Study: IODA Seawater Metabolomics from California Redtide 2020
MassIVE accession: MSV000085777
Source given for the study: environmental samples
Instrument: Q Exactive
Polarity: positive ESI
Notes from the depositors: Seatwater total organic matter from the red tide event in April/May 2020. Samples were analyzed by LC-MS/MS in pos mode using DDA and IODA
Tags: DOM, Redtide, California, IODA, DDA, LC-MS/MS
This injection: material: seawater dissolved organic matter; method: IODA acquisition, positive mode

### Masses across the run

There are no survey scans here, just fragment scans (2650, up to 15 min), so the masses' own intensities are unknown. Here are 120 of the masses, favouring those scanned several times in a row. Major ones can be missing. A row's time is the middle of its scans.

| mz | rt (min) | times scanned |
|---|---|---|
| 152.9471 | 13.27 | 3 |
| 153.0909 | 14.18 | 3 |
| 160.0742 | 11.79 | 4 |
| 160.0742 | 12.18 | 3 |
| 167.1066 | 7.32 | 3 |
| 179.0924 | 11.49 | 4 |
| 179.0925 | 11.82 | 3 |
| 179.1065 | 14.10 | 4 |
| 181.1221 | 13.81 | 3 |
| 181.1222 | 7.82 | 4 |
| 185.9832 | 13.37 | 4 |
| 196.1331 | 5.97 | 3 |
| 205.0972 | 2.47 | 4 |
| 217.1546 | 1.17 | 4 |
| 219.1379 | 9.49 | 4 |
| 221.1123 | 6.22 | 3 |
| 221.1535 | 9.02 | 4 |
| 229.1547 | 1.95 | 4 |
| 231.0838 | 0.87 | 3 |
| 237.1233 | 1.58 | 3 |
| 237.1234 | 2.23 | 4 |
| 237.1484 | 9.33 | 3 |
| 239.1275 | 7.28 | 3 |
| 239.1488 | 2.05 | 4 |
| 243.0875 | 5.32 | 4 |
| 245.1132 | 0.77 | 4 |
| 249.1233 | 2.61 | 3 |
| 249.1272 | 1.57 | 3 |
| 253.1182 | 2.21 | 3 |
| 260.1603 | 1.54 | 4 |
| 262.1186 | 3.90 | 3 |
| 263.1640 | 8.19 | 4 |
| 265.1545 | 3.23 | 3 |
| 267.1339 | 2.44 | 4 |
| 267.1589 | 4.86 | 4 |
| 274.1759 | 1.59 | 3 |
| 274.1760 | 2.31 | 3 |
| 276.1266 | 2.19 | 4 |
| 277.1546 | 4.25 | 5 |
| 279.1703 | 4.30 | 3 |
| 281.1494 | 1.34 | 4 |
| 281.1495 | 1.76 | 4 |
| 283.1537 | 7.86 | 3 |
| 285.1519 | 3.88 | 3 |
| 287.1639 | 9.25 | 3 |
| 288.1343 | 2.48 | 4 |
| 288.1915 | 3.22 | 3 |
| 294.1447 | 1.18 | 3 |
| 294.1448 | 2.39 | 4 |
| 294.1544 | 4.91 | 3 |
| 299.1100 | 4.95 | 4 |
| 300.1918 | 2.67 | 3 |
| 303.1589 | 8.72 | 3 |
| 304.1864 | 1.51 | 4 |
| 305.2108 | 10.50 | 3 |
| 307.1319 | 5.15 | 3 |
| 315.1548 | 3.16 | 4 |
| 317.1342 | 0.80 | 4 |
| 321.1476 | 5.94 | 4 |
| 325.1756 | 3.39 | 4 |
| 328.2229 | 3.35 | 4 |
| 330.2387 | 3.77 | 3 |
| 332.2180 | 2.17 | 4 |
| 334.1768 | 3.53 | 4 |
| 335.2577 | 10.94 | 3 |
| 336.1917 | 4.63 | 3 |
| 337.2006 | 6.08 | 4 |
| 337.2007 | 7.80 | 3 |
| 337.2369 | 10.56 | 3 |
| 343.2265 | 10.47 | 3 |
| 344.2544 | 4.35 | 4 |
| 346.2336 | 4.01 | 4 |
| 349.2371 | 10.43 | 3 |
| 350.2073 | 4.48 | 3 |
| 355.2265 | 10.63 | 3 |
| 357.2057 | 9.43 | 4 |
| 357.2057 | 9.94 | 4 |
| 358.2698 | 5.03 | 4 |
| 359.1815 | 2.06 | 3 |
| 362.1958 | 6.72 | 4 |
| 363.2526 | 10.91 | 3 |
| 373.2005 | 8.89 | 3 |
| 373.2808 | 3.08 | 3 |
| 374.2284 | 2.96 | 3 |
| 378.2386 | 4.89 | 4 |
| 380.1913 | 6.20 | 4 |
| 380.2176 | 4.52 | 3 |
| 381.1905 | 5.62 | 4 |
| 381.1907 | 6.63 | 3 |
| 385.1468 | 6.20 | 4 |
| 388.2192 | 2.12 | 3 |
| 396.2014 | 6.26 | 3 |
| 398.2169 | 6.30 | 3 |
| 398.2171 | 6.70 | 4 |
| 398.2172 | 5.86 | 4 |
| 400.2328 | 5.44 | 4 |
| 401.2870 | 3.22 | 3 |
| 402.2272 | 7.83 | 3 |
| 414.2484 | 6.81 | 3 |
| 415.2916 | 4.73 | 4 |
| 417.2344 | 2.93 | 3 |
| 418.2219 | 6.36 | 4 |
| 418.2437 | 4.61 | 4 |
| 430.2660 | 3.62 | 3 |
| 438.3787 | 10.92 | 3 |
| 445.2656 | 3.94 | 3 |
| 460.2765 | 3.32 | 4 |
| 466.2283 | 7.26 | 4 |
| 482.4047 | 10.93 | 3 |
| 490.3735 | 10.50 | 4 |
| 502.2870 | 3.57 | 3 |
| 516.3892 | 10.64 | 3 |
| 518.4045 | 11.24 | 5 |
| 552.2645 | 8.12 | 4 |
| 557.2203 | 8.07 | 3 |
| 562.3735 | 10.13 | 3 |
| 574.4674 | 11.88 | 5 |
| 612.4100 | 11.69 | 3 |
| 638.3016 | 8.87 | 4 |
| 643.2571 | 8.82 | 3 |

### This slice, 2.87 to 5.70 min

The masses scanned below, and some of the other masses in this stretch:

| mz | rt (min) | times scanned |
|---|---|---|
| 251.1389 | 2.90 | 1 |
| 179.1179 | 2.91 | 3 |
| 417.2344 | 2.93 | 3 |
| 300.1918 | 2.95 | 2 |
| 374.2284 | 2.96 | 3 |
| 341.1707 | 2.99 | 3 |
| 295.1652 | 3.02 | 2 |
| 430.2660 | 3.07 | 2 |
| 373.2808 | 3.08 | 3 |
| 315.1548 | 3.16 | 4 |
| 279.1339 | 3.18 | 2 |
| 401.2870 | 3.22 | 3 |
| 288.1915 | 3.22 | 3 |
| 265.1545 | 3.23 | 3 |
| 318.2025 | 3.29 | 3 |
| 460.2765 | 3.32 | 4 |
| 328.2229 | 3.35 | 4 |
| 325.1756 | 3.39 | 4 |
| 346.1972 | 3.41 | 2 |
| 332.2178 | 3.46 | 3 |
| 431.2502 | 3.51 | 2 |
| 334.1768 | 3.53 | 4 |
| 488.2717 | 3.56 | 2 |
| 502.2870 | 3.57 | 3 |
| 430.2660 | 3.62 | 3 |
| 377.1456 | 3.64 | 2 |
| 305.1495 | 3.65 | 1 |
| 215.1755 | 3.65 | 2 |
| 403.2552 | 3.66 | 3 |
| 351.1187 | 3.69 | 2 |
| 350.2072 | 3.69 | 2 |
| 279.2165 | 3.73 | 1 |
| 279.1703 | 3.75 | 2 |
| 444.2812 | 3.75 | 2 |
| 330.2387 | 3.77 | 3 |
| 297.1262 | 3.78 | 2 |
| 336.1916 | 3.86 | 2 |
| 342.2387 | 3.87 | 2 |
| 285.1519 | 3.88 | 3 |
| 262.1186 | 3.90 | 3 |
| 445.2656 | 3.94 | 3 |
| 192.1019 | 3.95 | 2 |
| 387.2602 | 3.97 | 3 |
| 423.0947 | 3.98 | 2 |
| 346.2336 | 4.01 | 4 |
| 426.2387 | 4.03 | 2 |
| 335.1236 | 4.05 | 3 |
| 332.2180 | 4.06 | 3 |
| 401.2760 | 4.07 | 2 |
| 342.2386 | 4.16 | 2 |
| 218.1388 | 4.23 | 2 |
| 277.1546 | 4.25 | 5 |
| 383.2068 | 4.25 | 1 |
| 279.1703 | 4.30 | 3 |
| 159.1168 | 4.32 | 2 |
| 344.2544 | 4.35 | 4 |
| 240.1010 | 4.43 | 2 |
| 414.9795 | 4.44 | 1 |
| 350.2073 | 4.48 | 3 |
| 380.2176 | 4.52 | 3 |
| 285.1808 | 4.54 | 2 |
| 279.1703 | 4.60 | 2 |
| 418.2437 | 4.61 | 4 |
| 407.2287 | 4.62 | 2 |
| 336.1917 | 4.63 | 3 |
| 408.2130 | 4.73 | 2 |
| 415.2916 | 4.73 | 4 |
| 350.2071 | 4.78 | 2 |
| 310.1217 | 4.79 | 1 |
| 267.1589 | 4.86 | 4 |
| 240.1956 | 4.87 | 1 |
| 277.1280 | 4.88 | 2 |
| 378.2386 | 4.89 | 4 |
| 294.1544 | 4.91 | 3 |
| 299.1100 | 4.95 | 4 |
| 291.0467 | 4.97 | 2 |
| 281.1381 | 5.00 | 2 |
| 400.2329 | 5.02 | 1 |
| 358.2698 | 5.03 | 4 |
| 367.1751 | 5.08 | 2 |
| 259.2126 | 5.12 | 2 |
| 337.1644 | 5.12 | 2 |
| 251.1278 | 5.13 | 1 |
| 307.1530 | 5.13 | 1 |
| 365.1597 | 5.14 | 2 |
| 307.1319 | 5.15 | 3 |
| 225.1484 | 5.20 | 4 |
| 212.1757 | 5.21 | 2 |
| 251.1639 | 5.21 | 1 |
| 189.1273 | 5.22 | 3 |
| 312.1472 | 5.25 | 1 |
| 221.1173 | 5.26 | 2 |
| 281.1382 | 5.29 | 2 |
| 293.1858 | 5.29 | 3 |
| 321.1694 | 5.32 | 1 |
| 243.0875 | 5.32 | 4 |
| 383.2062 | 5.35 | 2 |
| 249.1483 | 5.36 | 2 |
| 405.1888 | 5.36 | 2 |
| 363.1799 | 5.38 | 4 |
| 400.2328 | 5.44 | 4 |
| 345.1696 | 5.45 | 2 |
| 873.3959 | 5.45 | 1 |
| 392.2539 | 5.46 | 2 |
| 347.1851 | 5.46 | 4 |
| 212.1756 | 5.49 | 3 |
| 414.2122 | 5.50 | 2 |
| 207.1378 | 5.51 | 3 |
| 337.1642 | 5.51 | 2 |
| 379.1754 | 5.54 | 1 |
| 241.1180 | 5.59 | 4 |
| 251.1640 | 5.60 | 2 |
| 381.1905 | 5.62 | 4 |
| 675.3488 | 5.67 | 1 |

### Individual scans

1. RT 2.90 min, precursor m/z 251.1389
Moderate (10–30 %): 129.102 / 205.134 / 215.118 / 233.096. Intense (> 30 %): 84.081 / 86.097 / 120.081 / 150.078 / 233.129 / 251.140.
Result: C13H19N2O3+; most likely C13H18N2O3 as [M+H]+. No structure assigned.
Annotated peaks:
  84.081 = C5H10N+
  86.097 = C5H12N+
  120.081 = C8H10N+
  129.102 = C6H13N2O+
  205.134 = C12H17N2O+ loss of CH2O2
  215.118 = C13H15N2O+ loss of 2 H2O
  233.129 = C13H17N2O2+ loss of H2O
  251.140 = precursor

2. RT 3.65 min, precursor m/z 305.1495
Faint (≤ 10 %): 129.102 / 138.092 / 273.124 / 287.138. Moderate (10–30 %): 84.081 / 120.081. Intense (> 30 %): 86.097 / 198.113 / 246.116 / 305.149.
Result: Ion formula probably C16H21N2O4+.
Annotated peaks:
  84.081 = C5H10N+
  86.097 = C5H12N+
  120.081 = C8H10N+
  129.102 = C6H13N2O+
  138.092 = C8H12NO+
  198.113 = C10H16NO3+
  273.124 = C15H17N2O3+ loss of CH4O
  287.138 = C16H19N2O3+ loss of H2O
  305.149 = precursor

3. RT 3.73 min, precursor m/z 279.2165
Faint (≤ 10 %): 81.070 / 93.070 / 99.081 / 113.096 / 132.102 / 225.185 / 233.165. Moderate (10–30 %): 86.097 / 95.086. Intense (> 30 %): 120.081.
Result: By mass alone: 120.081 C8H10N+, 95.086 C7H11+, 86.097 C5H12N+, 81.070 C6H9+. Possible markers: 120.081 (phenylalanine immonium).

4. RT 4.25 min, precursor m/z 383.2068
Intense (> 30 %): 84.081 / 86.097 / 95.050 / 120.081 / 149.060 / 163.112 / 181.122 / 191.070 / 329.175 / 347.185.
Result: Precursor loses 2 H2O to 347.185, 3 H2O to 329.175. By mass alone: 163.112 C11H15O+, 120.081 C8H10N+, 95.050 C6H7O+, 86.097 C5H12N+, 84.081 C5H10N+. Possible markers: 120.081 (phenylalanine immonium), 86.097 (leucine or isoleucine immonium), 84.081 (lysine or pipecolate immonium).

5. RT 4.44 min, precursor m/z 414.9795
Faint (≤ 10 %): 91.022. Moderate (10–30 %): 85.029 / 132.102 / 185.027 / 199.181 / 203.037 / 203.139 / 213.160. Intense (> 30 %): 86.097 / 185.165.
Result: By mass alone: 132.102 C6H14NO2+, 86.097 C5H12N+, 85.029 C4H5O2+. Possible markers: 86.097 (leucine or isoleucine immonium).

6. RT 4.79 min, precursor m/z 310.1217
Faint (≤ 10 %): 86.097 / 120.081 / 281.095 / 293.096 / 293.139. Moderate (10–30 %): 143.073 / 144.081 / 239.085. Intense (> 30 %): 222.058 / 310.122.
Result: Likely metal adduct ion.

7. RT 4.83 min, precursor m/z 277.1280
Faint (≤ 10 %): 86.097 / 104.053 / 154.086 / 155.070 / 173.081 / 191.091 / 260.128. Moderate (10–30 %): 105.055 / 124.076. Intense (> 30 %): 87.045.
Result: [M+H]+ of C12H20O7; best candidate, uncertain: 3R-[3R-(3R-Hydroxybutyryloxy)-butyryloxy)buteric acid, CC(O)CC(=O)OC(C)CC(=O)OC(C)CC(=O)O.
Chance of each structure for C12H20O7 [M+H]+:
  0.52 3R-[3R-(3R-Hydroxybutyryloxy)-butyryloxy)buteric acid, CC(O)CC(=O)OC(C)CC(=O)OC(C)CC(=O)O
  0.48 none of these
Annotated peaks:
  87.045 = C4H7O2+
  105.055 = C4H9O3+
  155.070 = C8H11O3+
  173.081 = C8H13O4+

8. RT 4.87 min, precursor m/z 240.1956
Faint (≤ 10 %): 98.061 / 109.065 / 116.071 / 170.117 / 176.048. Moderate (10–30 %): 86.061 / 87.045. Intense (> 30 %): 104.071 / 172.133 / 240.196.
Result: C14H26NO2+; most likely C14H25NO2 as [M+H]+. No structure assigned.
Chance of each structure for C14H25NO2 [M+H]+:
  0.11 CC(C)=CCN(CC=C(C)C)CCCC(=O)O (in silico)
  0.89 none of these
Annotated peaks:
  86.061 = C4H8NO+
  87.045 = C4H7O2+
  98.061 = C5H8NO+
  104.071 = C4H10NO2+
  109.065 = C7H9O+
  116.071 = C5H10NO2+
  170.117 = C9H16NO2+ loss of C5H10
  172.133 = C9H18NO2+ loss of C5H8
  240.196 = precursor

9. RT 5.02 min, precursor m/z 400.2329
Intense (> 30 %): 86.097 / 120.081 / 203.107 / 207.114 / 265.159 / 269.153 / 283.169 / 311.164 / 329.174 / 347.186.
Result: Ion formula probably C20H34NO7+. This scan alone may not settle the call.
Annotated peaks:
  203.107 = C13H15O2+
  265.159 = C19H21O+
  269.153 = C18H21O2+
  283.169 = C19H23O2+
  311.164 = C20H23O3+
  329.174 = C20H25O4+
  347.186 = C20H27O5+ loss of 2 H2O + NH3

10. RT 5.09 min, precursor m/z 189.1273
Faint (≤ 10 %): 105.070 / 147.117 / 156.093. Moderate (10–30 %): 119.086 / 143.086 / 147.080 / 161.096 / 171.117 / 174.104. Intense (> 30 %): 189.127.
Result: Precursor loses H2O to 171.117, C2H4 to 161.096, C3H6 to 147.080, C2H6O to 143.086. By mass alone: 171.117 C13H15+, 147.117 C11H15+, 143.086 C11H11+, 119.086 C9H11+, 105.070 C8H9+.

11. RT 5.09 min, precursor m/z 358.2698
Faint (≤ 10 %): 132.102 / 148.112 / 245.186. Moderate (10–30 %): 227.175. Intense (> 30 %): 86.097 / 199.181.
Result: C18H36N3O4+; most likely C18H35N3O4 as [M+H]+. No structure assigned.
Chance of each structure for C18H35N3O4 [M+H]+:
  0.15 Leu-leu-leu, CC(C)CC(N)C(=O)NC(CC(C)C)C(=O)NC(CC(C)C)C(=O)O
  0.04 Ile-Ile-Ile, CCC(C)C(N)C(=O)NC(C(=O)NC(C(=O)O)C(C)CC)C(C)CC
  0.81 none of these
Annotated peaks:
  86.097 = C5H12N+
  199.181 = C11H23N2O+
  227.175 = C12H23N2O2+
  245.186 = C12H25N2O3+

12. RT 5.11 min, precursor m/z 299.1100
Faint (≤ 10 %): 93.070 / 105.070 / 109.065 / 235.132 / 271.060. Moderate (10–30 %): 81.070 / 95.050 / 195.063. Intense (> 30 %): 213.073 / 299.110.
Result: This mass peaks at the same time as that of scan 7, and the two masses fit one molecule, C12H20O7, as [M+H]+ there and [M+Na]+ here. Going by this scan only: By mass alone: 109.065 C7H9O+, 105.070 C8H9+, 95.050 C6H7O+, 93.070 C7H9+, 81.070 C6H9+.

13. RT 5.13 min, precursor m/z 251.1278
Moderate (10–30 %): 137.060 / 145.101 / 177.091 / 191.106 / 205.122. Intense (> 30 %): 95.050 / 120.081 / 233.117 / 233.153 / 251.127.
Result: Precursor loses H2O to 233.117, CH2O2 to 205.122, C2H4O2 to 191.106. By mass alone: 120.081 C8H10N+, 95.050 C6H7O+. Possible markers: 120.081 (phenylalanine immonium).

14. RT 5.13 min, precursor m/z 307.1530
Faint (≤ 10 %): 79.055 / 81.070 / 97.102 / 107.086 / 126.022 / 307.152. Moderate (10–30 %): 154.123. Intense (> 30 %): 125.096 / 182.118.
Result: Ion formula probably C17H23O5+. This scan alone may not settle the call.
Annotated peaks:
  97.102 = C7H13+
  125.096 = C8H13O+
  307.152 = precursor

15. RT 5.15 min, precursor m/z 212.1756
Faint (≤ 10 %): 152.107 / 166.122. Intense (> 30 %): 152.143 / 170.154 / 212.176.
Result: C11H22N3O+; most likely C11H21N3O as [M+H]+. No structure assigned.
Annotated peaks:
  152.143 = C10H18N+ loss of CH4N2O
  170.154 = C10H20NO+ loss of CH2N2
  212.176 = precursor

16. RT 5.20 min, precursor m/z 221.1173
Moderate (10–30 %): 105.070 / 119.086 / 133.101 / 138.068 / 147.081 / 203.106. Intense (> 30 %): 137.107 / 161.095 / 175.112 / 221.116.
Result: Precursor loses H2O to 203.106, CH2O2 to 175.112, C2H4O2 to 161.095. By mass alone: 119.086 C9H11+, 105.070 C8H9+.

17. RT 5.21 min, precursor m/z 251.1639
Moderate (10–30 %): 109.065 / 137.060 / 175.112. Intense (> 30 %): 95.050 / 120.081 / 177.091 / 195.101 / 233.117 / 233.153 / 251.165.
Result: Precursor loses H2O to 233.153, C4H8 to 195.101. By mass alone: 109.065 C7H9O+, 95.050 C6H7O+.

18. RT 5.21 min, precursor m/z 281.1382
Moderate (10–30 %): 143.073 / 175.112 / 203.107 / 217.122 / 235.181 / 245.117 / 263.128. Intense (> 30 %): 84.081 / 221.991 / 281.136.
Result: Precursor loses H2O to 263.128, 2 H2O to 245.117, CH2O2 + H2O to 217.122. By mass alone: 84.081 C5H10N+. Possible markers: 84.081 (lysine or pipecolate immonium).

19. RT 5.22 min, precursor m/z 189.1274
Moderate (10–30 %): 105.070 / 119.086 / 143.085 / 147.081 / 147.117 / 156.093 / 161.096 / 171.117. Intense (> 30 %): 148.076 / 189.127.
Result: The ion is C13H17O+.
Annotated peaks:
  105.070 = C8H9+ loss of C5H8O
  119.086 = C9H11+ loss of C4H6O
  143.085 = C11H11+ loss of C2H6O
  147.081 = C10H11O+ loss of C3H6
  147.117 = C11H15+ loss of C2H2O
  156.093 = C12H12+•
  161.096 = C11H13O+ loss of C2H4
  171.117 = C13H15+ loss of H2O
  189.127 = precursor

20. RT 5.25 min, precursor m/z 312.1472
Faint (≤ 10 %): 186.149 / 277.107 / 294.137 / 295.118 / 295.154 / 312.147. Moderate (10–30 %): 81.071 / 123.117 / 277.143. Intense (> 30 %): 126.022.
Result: By mass alone: 123.117 C9H15+. Formula candidates: C12H26NO6S+ 0.45.

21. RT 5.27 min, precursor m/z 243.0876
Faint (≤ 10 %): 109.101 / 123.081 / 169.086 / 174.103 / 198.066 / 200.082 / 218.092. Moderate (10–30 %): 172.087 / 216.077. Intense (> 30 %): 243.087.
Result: [M+H]+ of C12H10N4O2; probably lumichrome, Cc1cc2nc3[nH]c(=O)[nH]c(=O)c3nc2cc1C or a near isomer.
Annotated peaks:
  172.087 = C10H10N3+ loss of C2HNO2
  198.066 = C11H8N3O+ loss of CH3NO
  200.082 = C11H10N3O+ loss of HNCO
  216.077 = C11H10N3O2+ loss of HCN
  243.087 = precursor

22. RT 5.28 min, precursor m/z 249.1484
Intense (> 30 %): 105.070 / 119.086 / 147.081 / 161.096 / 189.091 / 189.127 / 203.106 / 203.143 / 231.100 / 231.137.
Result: Precursor loses H2O to 231.137, CH2O2 to 203.143, C2H6O to 203.106, C2H4O2 to 189.127. By mass alone: 119.086 C9H11+, 105.070 C8H9+.

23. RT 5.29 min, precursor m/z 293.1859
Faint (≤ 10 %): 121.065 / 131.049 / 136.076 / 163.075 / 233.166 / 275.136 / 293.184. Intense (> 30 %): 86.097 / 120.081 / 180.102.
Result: [M+H]+ of C16H24N2O3; a weak lead is COC(=O)C(Cc1ccccc1)NC(=O)C(N)CC(C)C or something close to it.
Annotated peaks:
  86.097 = C5H12N+
  120.081 = C8H10N+
  121.065 = C8H9O+
  163.075 = C10H11O2+
  180.102 = C10H14NO2+
  293.184 = precursor

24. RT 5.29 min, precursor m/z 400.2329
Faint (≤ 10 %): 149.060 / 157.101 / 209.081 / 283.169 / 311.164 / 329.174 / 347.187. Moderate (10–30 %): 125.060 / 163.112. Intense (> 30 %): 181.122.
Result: C20H34NO7+; most likely C20H30O7 as [M+NH4]+. No structure assigned. This scan alone may not settle the call.
Annotated peaks:
  125.060 = C7H9O2+
  163.112 = C11H15O+
  181.122 = C11H17O2+
  311.164 = C20H23O3+
  329.174 = C20H25O4+

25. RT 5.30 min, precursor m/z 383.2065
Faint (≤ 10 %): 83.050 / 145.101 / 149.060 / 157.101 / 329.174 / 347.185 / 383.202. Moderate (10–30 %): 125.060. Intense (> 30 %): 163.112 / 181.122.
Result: C20H31O7+; most likely C20H30O7 as [M+H]+. No structure assigned.
Annotated peaks:
  83.050 = C5H7O+
  125.060 = C7H9O2+
  149.060 = C9H9O2+
  163.112 = C11H15O+
  181.122 = C11H17O2+
  329.174 = C20H25O4+ loss of 3 H2O
  347.185 = C20H27O5+ loss of 2 H2O

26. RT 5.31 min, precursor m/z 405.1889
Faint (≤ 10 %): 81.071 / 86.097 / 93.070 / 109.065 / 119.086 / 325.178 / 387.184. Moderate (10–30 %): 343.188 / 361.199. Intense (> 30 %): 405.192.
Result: Comes out with scan 24, and the two masses fit one molecule, C20H30O7, as [M+NH4]+ there and [M+Na]+ here. Without that clue: Precursor loses CO2 to 361.199. By mass alone: 119.086 C9H11+, 109.065 C7H9O+, 93.070 C7H9+, 86.097 C5H12N+. Possible markers: 86.097 (leucine or isoleucine immonium).

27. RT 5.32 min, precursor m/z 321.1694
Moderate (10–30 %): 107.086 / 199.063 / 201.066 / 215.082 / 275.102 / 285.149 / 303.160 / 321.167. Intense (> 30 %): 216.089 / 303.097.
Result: C18H25O5+; most likely C18H24O5 as [M+H]+. No structure assigned. Much of the strong signal is not assigned to this ion.

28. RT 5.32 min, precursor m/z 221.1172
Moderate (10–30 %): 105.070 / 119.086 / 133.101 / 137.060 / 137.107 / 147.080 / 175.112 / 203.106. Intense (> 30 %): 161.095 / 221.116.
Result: C13H17O3+; most likely C13H16O3 as [M+H]+. No structure assigned.
Annotated peaks:
  105.070 = C8H9+
  119.086 = C9H11+
  137.060 = C8H9O2+ loss of C5H8O
  147.080 = C10H11O+ loss of C3H6O2
  161.095 = C11H13O+ loss of C2H4O2
  175.112 = C12H15O+ loss of CH2O2
  203.106 = C13H15O2+ loss of H2O
  221.116 = precursor

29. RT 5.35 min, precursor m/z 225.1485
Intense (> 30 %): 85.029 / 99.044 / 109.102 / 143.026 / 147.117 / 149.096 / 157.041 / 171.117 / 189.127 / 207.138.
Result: C13H21O3+; most likely C13H20O3 as [M+H]+. No structure assigned.
Annotated peaks:
  85.029 = C4H5O2+
  99.044 = C5H7O2+
  109.102 = C8H13+
  147.117 = C11H15+ loss of C2H6O3
  149.096 = C10H13O+ loss of C3H8O2
  171.117 = C13H15+ loss of 3 H2O
  189.127 = C13H17O+ loss of 2 H2O
  207.138 = C13H19O2+ loss of H2O

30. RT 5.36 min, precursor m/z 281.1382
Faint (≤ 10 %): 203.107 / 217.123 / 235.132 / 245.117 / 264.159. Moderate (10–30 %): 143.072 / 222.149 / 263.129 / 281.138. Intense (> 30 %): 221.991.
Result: The ion is C15H21O5+. This scan alone may not settle the call. Much of the strong signal is not assigned to this ion.

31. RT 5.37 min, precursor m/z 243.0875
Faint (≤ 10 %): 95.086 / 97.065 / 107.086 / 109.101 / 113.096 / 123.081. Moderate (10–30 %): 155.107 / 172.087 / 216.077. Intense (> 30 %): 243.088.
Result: [M+H]+ of C12H10N4O2; probably lumichrome, Cc1cc2nc3[nH]c(=O)[nH]c(=O)c3nc2cc1C or a near isomer.

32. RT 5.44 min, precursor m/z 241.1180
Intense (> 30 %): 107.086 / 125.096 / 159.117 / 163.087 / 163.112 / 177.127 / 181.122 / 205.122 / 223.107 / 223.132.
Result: C11H17N2O4+; most likely C11H16N2O4 as [M+H]+. No structure assigned.
Annotated peaks:
  107.086 = C8H11+
  125.096 = C8H13O+
  163.087 = C9H11N2O+ loss of C2H6O3
  223.107 = C11H15N2O3+ loss of H2O

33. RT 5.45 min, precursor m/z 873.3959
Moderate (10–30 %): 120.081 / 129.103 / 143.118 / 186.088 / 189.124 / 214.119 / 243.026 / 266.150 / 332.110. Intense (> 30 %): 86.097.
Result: By mass alone: 143.118 C7H15N2O+, 129.103 C6H13N2O+, 120.081 C8H10N+, 86.097 C5H12N+. Possible markers: 120.081 (phenylalanine immonium), 86.097 (leucine or isoleucine immonium).

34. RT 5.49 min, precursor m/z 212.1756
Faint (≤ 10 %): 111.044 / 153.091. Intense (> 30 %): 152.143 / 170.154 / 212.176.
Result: C11H22N3O+; most likely C11H21N3O as [M+H]+. No structure assigned.
Annotated peaks:
  152.143 = C10H18N+ loss of CH4N2O
  170.154 = C10H20NO+ loss of CH2N2
  212.176 = precursor

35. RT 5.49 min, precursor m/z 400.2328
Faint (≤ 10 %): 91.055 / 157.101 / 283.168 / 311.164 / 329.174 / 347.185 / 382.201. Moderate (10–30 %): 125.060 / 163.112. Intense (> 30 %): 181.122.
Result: C20H34NO7+; most likely C20H30O7 as [M+NH4]+. No structure assigned. This scan alone may not settle the call.
Annotated peaks:
  125.060 = C7H9O2+
  163.112 = C11H15O+
  181.122 = C11H17O2+
  311.164 = C20H23O3+
  329.174 = C20H25O4+
  347.185 = C20H27O5+ loss of 2 H2O + NH3

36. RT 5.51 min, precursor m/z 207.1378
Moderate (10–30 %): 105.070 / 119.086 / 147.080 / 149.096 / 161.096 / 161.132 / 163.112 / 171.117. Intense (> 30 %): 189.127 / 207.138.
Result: The ion is C13H19O2+.
Annotated peaks:
  105.070 = C8H9+
  119.086 = C9H11+ loss of C4H8O2
  147.080 = C10H11O+ loss of C3H8O
  149.096 = C10H13O+ loss of C3H6O
  161.096 = C11H13O+ loss of C2H6O
  161.132 = C12H17+ loss of CH2O2
  163.112 = C11H15O+ loss of C2H4O
  171.117 = C13H15+ loss of 2 H2O
  189.127 = C13H17O+ loss of H2O
  207.138 = precursor

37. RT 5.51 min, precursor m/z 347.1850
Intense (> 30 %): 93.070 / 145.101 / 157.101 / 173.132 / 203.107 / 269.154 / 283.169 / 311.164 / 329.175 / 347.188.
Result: Precursor loses H2O to 329.175, 2 H2O to 311.164, CH2O2 + H2O to 283.169. By mass alone: 173.132 C13H17+, 157.101 C12H13+, 93.070 C7H9+.

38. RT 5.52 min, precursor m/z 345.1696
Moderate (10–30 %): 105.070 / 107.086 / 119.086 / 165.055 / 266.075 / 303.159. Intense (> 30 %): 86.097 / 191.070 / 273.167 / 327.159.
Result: Precursor loses H2O to 327.159, C2H2O to 303.159. By mass alone: 119.086 C9H11+, 107.086 C8H11+, 105.070 C8H9+, 86.097 C5H12N+. Possible markers: 86.097 (leucine or isoleucine immonium).

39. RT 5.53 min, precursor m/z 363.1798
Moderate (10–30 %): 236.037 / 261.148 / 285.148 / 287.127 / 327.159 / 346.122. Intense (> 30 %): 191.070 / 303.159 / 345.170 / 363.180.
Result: The ion is C20H27O6+.
Annotated peaks:
  191.070 = C11H11O3+
  261.148 = C16H21O3+
  285.148 = C18H21O3+ loss of C2H6O3
  287.127 = C17H19O4+ loss of C3H8O2
  303.159 = C18H23O4+ loss of C2H4O2
  327.159 = C20H23O4+ loss of 2 H2O
  345.170 = C20H25O5+ loss of H2O
  363.180 = precursor

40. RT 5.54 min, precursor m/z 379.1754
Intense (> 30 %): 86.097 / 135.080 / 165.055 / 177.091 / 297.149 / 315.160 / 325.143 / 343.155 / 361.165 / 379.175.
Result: Precursor loses H2O to 361.165, 2 H2O to 343.155, 3 H2O to 325.143, CH2O2 + H2O to 315.160. By mass alone: 86.097 C5H12N+. Possible markers: 86.097 (leucine or isoleucine immonium).

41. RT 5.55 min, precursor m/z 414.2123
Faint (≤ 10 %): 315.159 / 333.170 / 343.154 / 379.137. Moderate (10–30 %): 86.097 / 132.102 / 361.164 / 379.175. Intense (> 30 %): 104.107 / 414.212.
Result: Ion formula probably C20H32NO8+. Another ion of the same compound would help confirm this.
Annotated peaks:
  86.097 = C5H12N+
  104.107 = C5H14NO+
  132.102 = C6H14NO2+
  315.159 = C19H23O4+
  333.170 = C19H25O5+
  343.154 = C20H23O5+
  361.164 = C20H25O6+ loss of 2 H2O + NH3
  379.175 = C20H27O7+ loss of H2O + NH3
  414.212 = precursor

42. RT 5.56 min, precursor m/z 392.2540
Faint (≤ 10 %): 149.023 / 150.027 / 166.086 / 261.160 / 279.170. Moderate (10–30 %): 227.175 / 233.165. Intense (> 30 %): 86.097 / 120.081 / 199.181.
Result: [M+H]+ of C21H33N3O4; a weak lead is Leu-Leu-Phe, CC(C)CC(N)C(=O)NC(CC(C)C)C(=O)NC(Cc1ccccc1)C(=O)O or something close to it. Class: Polypeptides.
Chance of each structure for C21H33N3O4 [M+H]+:
  0.21 Leu-Leu-Phe, CC(C)CC(N)C(=O)NC(CC(C)C)C(=O)NC(Cc1ccccc1)C(=O)O
  0.05 Ile-Leu-Phe, CCC(C)C(N)C(=O)NC(CC(C)C)C(=O)NC(Cc1ccccc1)C(=O)O
  0.05 Leu-Ile-Phe, CCC(C)C(NC(=O)C(N)CC(C)C)C(=O)NC(Cc1ccccc1)C(=O)O
  0.04 Ile-Ile-Phe, CCC(C)C(N)C(=O)NC(C(=O)NC(Cc1ccccc1)C(=O)O)C(C)CC
  0.65 none of these
Annotated peaks:
  86.097 = C5H12N+
  120.081 = C8H10N+
  149.023 = C8H5O3+
  166.086 = C9H12NO2+
  199.181 = C11H23N2O+
  227.175 = C12H23N2O2+
  233.165 = C14H21N2O+
  261.160 = C15H21N2O2+
  279.170 = C15H23N2O3+

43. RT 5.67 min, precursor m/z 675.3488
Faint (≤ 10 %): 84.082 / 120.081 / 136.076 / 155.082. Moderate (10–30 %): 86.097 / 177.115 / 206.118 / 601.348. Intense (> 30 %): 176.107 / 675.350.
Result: Precursor loses C2H2O3 to 601.348. By mass alone: 155.082 C7H11N2O2+, 136.076 C8H10NO+, 120.081 C8H10N+, 86.097 C5H12N+. Possible markers: 120.081 (phenylalanine immonium). Formula candidates: C35H51N2O11+ 0.26.

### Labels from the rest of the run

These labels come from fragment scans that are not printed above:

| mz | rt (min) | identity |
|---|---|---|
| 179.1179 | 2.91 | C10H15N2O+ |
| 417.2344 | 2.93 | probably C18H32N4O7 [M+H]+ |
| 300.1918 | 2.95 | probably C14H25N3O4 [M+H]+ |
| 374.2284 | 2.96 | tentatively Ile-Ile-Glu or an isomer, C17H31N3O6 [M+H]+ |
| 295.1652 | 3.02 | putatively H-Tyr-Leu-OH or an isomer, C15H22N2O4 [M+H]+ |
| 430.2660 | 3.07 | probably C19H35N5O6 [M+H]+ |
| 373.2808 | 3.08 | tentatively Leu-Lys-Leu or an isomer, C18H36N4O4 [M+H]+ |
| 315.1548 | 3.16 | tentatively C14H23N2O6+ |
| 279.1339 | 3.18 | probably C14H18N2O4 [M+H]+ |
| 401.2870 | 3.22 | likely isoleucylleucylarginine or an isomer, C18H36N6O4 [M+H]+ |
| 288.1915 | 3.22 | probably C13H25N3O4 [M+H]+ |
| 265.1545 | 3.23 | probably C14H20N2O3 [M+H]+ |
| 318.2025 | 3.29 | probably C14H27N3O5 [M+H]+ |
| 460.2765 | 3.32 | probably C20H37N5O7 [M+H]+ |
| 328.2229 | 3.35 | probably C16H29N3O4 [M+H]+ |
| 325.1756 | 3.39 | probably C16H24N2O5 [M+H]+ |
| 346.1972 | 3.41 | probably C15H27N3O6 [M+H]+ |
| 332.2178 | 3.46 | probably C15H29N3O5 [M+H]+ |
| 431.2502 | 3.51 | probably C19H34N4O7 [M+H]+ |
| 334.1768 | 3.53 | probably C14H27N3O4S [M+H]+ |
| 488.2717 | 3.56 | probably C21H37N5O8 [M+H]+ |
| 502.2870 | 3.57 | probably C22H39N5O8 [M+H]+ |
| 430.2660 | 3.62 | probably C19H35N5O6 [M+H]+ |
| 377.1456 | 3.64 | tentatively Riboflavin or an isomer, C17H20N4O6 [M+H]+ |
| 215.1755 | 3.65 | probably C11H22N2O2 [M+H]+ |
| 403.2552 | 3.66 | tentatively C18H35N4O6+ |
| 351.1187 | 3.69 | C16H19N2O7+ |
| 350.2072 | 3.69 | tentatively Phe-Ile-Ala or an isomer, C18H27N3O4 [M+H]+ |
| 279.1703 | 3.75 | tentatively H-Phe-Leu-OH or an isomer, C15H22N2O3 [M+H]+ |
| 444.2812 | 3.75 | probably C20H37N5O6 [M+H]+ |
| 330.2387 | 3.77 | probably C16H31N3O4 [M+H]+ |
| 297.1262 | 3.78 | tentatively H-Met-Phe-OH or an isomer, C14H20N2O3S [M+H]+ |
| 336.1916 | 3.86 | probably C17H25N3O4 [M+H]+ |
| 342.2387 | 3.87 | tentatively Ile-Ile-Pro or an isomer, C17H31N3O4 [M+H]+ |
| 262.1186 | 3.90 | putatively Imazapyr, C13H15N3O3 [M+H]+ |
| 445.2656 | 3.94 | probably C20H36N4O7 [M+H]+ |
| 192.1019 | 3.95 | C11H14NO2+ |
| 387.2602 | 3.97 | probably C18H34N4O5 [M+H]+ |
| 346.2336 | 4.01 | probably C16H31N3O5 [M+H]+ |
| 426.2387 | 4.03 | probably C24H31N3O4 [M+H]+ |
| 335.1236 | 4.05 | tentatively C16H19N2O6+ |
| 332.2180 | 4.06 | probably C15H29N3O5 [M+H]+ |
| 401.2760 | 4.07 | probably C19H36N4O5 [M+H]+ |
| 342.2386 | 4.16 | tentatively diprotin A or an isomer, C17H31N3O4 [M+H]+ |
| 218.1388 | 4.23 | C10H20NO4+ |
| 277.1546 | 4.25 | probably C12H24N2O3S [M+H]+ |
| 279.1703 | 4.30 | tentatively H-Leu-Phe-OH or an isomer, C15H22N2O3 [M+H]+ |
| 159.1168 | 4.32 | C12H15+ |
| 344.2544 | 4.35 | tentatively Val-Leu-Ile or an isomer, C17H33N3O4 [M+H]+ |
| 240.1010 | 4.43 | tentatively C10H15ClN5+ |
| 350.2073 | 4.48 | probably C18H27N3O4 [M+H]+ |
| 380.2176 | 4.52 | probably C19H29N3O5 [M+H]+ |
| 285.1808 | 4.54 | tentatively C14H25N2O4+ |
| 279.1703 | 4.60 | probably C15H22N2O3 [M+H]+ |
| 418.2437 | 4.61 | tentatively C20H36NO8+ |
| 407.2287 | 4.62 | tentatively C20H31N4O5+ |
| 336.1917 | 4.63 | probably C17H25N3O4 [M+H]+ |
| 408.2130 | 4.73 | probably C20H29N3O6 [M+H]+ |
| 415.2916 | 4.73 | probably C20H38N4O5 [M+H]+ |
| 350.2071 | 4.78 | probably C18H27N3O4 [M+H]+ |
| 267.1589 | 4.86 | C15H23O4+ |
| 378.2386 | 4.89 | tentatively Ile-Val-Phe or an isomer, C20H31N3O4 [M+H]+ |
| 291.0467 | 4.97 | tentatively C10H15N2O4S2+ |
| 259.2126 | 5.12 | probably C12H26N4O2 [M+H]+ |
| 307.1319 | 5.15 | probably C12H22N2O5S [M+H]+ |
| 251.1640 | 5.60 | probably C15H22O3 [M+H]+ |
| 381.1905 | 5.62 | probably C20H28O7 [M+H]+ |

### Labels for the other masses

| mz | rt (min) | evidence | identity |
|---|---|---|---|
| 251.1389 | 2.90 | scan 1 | probably C13H18N2O3 [M+H]+ |
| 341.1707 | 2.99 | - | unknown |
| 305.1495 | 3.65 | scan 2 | tentatively C16H21N2O4+ |
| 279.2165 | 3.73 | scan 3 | unknown |
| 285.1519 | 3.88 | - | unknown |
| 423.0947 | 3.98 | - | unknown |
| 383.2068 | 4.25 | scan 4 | unknown |
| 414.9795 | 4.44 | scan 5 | unknown |
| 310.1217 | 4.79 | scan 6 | probably a metal adduct ion |
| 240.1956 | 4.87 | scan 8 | probably C14H25NO2 [M+H]+ |
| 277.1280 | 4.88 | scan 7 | tentatively 3R-[3R-(3R-Hydroxybutyryloxy)-butyryloxy)buteric acid, C12H20O7 [M+H]+ |
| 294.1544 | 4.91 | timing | probably [M+NH4]+ of the molecule that gives 277.1280 (C12H20O7) |
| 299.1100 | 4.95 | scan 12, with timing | probably [M+Na]+ of the molecule that gives 277.1280 (C12H20O7) |
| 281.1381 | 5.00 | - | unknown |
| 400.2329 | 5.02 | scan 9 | tentatively C20H34NO7+ |
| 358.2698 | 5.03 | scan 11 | probably C18H35N3O4 [M+H]+ |
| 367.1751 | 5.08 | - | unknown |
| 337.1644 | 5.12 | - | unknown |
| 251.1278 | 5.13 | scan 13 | unknown |
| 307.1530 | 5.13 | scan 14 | tentatively C17H23O5+ |
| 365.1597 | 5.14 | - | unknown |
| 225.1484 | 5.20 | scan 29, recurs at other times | probably C13H20O3 [M+H]+ (perhaps background, or a peak's tail) |
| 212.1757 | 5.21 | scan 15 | probably C11H21N3O [M+H]+ |
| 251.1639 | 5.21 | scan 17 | unknown |
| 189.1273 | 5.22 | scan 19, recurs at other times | C13H17O+ (perhaps background, or a peak's tail) |
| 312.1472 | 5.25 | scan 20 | unknown |
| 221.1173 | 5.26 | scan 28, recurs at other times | probably C13H16O3 [M+H]+ (perhaps background, or a peak's tail) |
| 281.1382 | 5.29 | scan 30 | probably C15H21O5+ (the spectrum may be mixed) |
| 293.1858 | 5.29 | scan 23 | tentatively COC(=O)C(Cc1ccccc1)NC(=O)C(N)CC(C)C or an isomer, C16H24N2O3 [M+H]+ |
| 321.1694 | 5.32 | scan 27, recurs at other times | probably C18H24O5 [M+H]+ (the spectrum may be mixed) (perhaps background, or a peak's tail) |
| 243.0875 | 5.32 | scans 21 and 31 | likely lumichrome or an isomer, C12H10N4O2 [M+H]+ |
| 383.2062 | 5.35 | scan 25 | probably C20H30O7 [M+H]+ |
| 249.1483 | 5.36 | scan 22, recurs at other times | unknown (perhaps background, or a peak's tail) |
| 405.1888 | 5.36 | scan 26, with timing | probably [M+Na]+ of the molecule that gives 383.2062 (C20H30O7) |
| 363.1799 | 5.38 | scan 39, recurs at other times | C20H27O6+ (perhaps background, or a peak's tail) |
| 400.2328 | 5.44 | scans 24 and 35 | probably C20H30O7 [M+NH4]+ |
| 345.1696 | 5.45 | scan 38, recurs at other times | unknown (perhaps background, or a peak's tail) |
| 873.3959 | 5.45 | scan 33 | unknown |
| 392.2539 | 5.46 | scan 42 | tentatively Leu-Leu-Phe or an isomer, C21H33N3O4 [M+H]+ |
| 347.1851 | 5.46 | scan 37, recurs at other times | unknown (perhaps background, or a peak's tail) |
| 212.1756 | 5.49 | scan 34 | probably C11H21N3O [M+H]+ |
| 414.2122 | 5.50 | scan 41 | tentatively C20H32NO8+ |
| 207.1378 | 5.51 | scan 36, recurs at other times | C13H19O2+ (perhaps background, or a peak's tail) |
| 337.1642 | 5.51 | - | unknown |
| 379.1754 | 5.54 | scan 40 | unknown |
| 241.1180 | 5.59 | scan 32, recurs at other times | probably C11H16N2O4 [M+H]+ (perhaps background, or a peak's tail) |
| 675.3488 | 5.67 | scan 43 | unknown |

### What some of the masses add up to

- At 4.88 min, 3 masses probably come from one molecule, tentatively 3R-[3R-(3R-Hydroxybutyryloxy)-butyryloxy)buteric acid (C12H20O7): 277.1280 [M+H]+, 299.1100 [M+Na]+ and 294.1544 [M+NH4]+.
- At 5.35 min, 2 masses probably come from one molecule, C20H30O7: 383.2062 [M+H]+ and 405.1888 [M+Na]+.